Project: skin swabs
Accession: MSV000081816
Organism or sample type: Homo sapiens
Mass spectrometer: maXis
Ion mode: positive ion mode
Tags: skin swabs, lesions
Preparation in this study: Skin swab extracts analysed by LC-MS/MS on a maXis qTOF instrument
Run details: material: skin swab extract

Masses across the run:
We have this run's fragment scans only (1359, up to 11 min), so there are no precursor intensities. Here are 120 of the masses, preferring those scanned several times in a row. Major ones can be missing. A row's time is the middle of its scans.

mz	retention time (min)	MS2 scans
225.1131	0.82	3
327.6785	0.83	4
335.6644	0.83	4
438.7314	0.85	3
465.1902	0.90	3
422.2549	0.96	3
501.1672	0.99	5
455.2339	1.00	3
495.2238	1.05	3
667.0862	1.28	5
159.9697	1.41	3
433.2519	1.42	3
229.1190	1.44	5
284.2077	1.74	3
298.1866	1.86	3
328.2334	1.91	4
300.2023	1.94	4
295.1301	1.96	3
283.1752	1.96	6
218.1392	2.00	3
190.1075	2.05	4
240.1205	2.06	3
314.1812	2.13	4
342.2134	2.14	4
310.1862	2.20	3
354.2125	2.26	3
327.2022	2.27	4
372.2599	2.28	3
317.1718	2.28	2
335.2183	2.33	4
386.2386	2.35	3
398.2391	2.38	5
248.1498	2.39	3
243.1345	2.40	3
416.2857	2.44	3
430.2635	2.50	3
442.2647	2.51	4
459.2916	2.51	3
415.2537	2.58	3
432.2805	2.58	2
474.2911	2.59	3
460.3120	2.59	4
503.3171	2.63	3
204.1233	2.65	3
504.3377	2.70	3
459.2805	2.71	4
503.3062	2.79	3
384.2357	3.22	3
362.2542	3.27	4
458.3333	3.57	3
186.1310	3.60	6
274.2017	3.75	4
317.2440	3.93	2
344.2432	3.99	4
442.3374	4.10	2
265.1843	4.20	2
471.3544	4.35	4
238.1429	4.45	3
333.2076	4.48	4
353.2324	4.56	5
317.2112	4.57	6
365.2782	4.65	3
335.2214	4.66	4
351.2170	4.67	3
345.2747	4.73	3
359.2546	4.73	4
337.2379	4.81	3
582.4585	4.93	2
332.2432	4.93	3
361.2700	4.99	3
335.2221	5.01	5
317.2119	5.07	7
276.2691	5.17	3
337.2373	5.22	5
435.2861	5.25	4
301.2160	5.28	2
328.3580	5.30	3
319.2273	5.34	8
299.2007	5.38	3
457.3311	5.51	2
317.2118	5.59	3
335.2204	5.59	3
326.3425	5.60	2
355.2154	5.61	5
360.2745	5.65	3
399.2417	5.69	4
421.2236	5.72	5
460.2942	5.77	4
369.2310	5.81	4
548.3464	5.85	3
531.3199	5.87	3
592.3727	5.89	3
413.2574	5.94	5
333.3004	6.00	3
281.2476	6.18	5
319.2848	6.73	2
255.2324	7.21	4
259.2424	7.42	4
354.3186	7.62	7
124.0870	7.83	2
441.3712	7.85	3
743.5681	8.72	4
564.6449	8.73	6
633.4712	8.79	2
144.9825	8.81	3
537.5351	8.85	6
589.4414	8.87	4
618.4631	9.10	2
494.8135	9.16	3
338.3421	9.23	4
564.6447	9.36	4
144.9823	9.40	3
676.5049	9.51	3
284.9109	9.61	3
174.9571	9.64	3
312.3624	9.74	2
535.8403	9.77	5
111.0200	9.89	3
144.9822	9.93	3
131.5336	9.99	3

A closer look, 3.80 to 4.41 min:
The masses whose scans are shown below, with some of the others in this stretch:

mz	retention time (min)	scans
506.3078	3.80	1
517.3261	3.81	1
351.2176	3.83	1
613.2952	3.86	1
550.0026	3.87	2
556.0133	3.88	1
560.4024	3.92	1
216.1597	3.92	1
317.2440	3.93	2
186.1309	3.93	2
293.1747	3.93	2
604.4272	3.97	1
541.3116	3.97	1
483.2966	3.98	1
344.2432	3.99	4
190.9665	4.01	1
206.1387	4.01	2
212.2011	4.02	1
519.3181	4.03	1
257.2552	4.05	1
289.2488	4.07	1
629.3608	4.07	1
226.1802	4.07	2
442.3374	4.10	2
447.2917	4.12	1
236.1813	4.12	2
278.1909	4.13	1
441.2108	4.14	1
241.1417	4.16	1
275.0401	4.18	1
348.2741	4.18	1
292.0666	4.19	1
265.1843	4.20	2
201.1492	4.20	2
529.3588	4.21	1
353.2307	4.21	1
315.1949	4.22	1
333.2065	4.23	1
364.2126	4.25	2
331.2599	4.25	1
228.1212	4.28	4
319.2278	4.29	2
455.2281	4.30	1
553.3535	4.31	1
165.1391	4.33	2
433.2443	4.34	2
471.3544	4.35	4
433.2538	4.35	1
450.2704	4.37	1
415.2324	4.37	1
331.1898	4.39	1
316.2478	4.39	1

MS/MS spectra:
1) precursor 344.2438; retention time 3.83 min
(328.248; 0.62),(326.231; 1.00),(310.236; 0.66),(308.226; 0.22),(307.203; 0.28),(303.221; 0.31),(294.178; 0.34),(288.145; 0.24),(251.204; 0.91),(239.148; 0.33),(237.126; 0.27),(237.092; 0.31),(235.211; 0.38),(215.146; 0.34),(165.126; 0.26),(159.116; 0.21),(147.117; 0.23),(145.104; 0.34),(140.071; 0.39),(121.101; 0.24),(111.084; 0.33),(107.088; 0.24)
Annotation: Best ion formula, uncertain: C18H34NO5+. Some main peaks are unassigned, so the spectrum may be mixed.

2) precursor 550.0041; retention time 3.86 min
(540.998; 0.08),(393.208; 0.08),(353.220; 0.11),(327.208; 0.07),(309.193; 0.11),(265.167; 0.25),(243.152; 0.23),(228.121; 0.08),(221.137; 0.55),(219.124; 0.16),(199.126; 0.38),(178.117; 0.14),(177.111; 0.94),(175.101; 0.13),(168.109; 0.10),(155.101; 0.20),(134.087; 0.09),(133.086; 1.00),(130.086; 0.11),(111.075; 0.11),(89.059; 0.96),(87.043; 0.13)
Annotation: Low-mass fragments fit 89.059 C4H9O2+, 87.043 C4H7O2+.

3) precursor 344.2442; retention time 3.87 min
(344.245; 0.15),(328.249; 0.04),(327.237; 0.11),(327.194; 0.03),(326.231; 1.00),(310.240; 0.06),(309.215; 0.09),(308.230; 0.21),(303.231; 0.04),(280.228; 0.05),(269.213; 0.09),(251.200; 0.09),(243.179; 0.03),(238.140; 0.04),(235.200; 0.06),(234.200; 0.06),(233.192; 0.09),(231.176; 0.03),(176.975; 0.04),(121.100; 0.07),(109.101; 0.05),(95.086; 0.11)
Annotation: Best ion formula, uncertain: C18H34NO5+. Estimated probability 0.57.
Peaks: 344.245: precursor | 326.231: C18H32NO4+ (loss of H2O) | 280.228: C17H30NO2+ (loss of CH2O2 + H2O) | 269.213: C16H29O3+ (loss of C2H5NO2) | 251.200: C16H27O2+ (loss of C2H7NO3) | 233.192: C16H25O+ | 121.100: C9H13+ | 109.101: C8H13+ | 95.086: C7H11+

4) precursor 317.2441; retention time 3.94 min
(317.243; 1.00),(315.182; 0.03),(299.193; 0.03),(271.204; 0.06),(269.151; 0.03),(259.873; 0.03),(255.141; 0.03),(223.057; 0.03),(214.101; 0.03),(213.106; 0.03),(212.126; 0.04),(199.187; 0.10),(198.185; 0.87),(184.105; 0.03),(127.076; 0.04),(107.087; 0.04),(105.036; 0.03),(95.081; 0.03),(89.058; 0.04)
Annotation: [M+H]+ of C16H32N2O4, probably 2-[2-(decanoylamino)ethyl-(2-hydroxyethyl)amino]acetic acid, CCCCCCCCCC(=O)NCCN(CCO)CC(=O)O. Estimated probability 0.72. Class: Carboxylic acids and derivatives. A better scan would help confirm this.
Candidates for C16H32N2O4 [M+H]+, with the chance of each: 2-[2-(decanoylamino)ethyl-(2-hydroxyethyl)amino]acetic acid, CCCCCCCCCC(=O)NCCN(CCO)CC(=O)O (0.72) | other (0.28)
Peaks: 317.243: precursor | 271.204: C14H27N2O3+ (loss of C2H6O) | 198.185: C12H24NO+ | 127.076: C7H11O2+ | 107.087: C8H11+

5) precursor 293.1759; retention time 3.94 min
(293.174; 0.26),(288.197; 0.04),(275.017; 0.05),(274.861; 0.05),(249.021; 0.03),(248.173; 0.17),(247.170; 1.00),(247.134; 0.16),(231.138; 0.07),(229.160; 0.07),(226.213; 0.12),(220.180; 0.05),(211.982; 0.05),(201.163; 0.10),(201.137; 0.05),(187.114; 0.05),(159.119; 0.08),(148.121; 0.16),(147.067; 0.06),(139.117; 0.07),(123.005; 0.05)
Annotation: Best ion formula, uncertain: C17H25O4+. Estimated probability 0.79.
Peaks: 293.174: precursor | 247.170: C16H23O2+ (loss of CH2O2) | 247.134: C15H19O3+ (loss of C2H6O) | 231.138: C15H19O2+ (loss of C2H6O2) | 229.160: C16H21O+ (loss of CH2O2 + H2O) | 201.163: C15H21+ (loss of C2H4O4) | 147.067: C6H11O4+

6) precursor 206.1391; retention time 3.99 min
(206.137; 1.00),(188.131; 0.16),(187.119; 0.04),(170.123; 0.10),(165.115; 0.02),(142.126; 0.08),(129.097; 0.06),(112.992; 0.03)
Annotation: C9H20NO4+; most likely C9H19NO4 as [M+H]+. No structure assigned.

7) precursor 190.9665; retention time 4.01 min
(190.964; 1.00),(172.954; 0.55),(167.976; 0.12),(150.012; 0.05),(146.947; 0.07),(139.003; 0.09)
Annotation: C7H5Cl2O2+; most likely C7H4Cl2O2 as [M+H]+. No structure assigned. Estimated probability 0.95.
Candidates for C7H4Cl2O2 [M+H]+, with the chance of each: 2,4-Dichlorobenzoic acid, O=C(O)c1ccc(Cl)cc1Cl (0.32) | 2,6-dichlorobenzoic acid, O=C(O)c1c(Cl)cccc1Cl (0.18) | 2,5-dichlorobenzoic acid, O=C(O)c1cc(Cl)ccc1Cl (0.06) | 3,4-dichlorobenzoic acid, O=C(O)c1ccc(Cl)c(Cl)c1 (0.06) | other (0.38)
Peaks: 190.964: precursor | 172.954: C7H3Cl2O+ (loss of H2O)

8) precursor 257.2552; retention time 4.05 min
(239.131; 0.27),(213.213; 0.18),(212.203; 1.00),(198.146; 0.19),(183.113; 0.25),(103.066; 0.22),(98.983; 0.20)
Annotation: Best ion formula, uncertain: C15H33N2O+. A better scan would help confirm this. Some main peaks are unassigned, so the spectrum may be mixed.

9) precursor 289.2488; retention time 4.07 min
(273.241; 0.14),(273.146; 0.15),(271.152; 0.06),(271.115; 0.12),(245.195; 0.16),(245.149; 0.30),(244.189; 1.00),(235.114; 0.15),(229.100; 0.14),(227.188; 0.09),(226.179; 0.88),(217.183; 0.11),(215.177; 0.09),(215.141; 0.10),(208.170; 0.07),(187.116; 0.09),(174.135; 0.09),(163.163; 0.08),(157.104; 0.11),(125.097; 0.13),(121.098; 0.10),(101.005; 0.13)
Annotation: Precursor loses C2H7N to 244.189. Formula candidates: C15H33N2O3+, score 0.16.

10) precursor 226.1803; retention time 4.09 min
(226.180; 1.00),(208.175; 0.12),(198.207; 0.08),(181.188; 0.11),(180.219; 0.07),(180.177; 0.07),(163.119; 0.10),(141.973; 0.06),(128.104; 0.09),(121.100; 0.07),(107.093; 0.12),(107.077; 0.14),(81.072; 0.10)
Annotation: The ion is C13H24NO2+. A better scan would help confirm this.

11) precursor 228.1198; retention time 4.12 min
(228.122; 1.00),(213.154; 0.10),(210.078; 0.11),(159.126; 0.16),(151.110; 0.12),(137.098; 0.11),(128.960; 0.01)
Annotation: Tentatively Dexpanthenol, CC(C)(CO)C(O)C(=O)NCCCO (C9H19NO4, [M+Na]+). This ion alone may not settle the call. Estimated probability 0.67.
Peaks: 228.122: precursor | 151.110: C8H16NaO+ (loss of CH3NO3) | 137.098: C9H13O+

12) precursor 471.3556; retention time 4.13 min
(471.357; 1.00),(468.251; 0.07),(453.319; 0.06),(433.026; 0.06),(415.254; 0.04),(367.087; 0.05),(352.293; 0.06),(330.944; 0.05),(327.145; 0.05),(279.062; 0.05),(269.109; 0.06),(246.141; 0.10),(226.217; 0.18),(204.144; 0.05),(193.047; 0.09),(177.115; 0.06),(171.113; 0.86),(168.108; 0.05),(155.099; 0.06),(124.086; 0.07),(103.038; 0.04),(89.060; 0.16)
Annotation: Low-mass fragments fit 103.038 C4H7O3+, 89.060 C4H9O2+.

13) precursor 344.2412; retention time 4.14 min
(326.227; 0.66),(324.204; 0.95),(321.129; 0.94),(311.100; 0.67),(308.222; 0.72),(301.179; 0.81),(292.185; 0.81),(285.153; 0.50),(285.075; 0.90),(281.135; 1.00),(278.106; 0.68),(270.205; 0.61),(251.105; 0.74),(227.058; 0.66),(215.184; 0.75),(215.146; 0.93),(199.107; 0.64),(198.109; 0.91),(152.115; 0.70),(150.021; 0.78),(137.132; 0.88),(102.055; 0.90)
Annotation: Precursor loses 2 H2O to 308.222. Low-mass fragments fit 102.055 C4H8NO2+.

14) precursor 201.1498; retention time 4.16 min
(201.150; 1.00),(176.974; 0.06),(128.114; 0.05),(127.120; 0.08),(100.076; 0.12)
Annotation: Best ion formula, uncertain: C11H21O3+. A better scan would help confirm this.

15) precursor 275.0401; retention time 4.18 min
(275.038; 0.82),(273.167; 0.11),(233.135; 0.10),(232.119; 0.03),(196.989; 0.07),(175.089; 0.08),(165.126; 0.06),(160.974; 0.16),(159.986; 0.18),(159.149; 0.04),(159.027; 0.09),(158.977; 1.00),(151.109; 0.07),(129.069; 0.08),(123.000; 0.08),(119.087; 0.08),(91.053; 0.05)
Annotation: The ion is C16H13Cl2+. Estimated probability 0.99.
Peaks: 275.038: precursor | 196.989: C10H7Cl2+ (loss of C6H6) | 158.977: C7H5Cl2+ | 129.069: C10H9+ | 123.000: C7H4Cl+ | 91.053: C7H7+

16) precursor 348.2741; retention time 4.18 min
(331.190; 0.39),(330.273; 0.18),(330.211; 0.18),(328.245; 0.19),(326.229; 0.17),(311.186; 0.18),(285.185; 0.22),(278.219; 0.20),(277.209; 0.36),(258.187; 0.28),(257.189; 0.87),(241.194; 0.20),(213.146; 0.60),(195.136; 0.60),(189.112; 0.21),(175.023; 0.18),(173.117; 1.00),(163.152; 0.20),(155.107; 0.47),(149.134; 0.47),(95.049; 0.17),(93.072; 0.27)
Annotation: Best ion formula, uncertain: C18H38NO5+. Some main peaks are unassigned, so the spectrum may be mixed.

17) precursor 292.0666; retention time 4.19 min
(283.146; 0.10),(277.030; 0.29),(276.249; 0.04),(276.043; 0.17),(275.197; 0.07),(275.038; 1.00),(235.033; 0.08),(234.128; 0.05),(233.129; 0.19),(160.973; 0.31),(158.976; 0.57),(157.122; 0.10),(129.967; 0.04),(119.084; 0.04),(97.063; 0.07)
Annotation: The ion is C16H16Cl2N+. Estimated probability 0.99.
Peaks: 275.038: C16H13Cl2+ (loss of NH3) | 158.976: C7H5Cl2+ | 119.084: C9H11+

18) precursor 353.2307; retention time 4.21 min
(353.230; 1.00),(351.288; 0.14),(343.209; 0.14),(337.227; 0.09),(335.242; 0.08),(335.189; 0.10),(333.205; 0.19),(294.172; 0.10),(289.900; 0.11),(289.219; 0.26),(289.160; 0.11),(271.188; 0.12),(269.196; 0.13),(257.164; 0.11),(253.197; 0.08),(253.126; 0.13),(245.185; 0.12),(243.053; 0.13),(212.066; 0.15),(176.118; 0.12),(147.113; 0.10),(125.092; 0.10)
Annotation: Best ion formula, uncertain: C20H33O5+. A better scan would help confirm this.

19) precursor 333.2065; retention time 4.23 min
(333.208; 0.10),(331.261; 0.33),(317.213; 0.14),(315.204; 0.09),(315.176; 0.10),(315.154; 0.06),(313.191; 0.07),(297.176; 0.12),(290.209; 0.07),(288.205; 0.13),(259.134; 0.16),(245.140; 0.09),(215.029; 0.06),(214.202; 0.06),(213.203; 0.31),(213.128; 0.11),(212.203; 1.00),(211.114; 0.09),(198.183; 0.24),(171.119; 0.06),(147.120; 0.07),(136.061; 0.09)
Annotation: Best ion formula, uncertain: C20H29O4+. A better scan would help confirm this. Some main peaks are unassigned, so the spectrum may be mixed.

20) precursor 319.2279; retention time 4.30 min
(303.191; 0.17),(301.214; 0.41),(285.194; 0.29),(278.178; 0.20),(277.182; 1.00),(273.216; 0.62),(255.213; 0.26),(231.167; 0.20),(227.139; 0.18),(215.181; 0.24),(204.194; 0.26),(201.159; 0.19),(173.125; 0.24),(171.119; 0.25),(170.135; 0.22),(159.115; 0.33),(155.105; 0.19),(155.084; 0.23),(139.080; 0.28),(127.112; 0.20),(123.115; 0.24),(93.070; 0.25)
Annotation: Best ion formula, uncertain: C20H31O3+.

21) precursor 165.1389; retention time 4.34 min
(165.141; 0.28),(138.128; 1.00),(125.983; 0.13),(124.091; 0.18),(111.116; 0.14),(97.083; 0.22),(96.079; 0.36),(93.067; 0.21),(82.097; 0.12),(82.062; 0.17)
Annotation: The ion is C10H17N2+. A better scan would help confirm this.

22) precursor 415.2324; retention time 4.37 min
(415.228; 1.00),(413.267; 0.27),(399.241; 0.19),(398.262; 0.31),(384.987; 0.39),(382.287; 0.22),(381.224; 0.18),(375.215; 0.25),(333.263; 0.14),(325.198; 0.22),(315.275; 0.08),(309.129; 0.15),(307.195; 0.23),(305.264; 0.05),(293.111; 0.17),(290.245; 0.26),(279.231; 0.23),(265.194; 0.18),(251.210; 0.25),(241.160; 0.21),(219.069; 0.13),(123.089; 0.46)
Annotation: Best ion formula, uncertain: C21H35O8+. This ion alone may not settle the call. Some main peaks are unassigned, so the spectrum may be mixed.

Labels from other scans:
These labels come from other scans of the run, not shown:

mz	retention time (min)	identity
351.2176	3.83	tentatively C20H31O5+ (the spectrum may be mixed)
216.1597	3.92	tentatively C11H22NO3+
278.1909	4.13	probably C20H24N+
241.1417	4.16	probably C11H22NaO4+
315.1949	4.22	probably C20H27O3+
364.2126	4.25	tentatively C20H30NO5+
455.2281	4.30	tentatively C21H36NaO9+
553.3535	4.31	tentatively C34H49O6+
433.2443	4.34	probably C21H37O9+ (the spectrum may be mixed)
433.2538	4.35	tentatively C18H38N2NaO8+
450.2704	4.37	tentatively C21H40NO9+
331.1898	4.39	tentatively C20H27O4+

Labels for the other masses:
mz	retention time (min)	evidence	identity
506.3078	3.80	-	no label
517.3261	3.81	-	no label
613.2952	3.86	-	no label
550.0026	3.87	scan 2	no label
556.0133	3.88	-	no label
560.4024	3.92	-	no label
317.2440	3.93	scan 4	likely 2-[2-(decanoylamino)ethyl-(2-hydroxyethyl)amino]acetic acid, C16H32N2O4 [M+H]+, usually a lab contaminant
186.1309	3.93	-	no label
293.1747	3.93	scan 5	tentatively C17H25O4+
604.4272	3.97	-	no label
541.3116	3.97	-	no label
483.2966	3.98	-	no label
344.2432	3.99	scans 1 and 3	tentatively C18H34NO5+ (the spectrum may be mixed)
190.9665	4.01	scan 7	probably C7H4Cl2O2 [M+H]+
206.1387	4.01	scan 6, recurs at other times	probably C9H19NO4 [M+H]+ (perhaps background, or a peak's tail)
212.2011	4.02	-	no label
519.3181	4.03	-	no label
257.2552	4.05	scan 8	tentatively C15H33N2O+ (the spectrum may be mixed)
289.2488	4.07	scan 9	no label
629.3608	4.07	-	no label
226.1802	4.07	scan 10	probably C13H24NO2+
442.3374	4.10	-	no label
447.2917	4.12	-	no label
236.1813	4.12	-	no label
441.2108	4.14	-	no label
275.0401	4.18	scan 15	C16H13Cl2+
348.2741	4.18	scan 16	tentatively C18H38NO5+ (the spectrum may be mixed)
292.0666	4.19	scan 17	C16H16Cl2N+
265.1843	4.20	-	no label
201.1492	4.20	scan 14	tentatively C11H21O3+
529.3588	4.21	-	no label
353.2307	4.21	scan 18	tentatively C20H33O5+
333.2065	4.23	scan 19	tentatively C20H29O4+ (the spectrum may be mixed)
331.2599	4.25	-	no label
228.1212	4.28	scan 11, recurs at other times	tentatively Dexpanthenol, C9H19NO4 [M+Na]+ (perhaps background, or a peak's tail)
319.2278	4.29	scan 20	tentatively C20H31O3+
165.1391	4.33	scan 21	probably C10H17N2+
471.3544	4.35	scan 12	no label
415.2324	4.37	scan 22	tentatively C21H35O8+ (the spectrum may be mixed)
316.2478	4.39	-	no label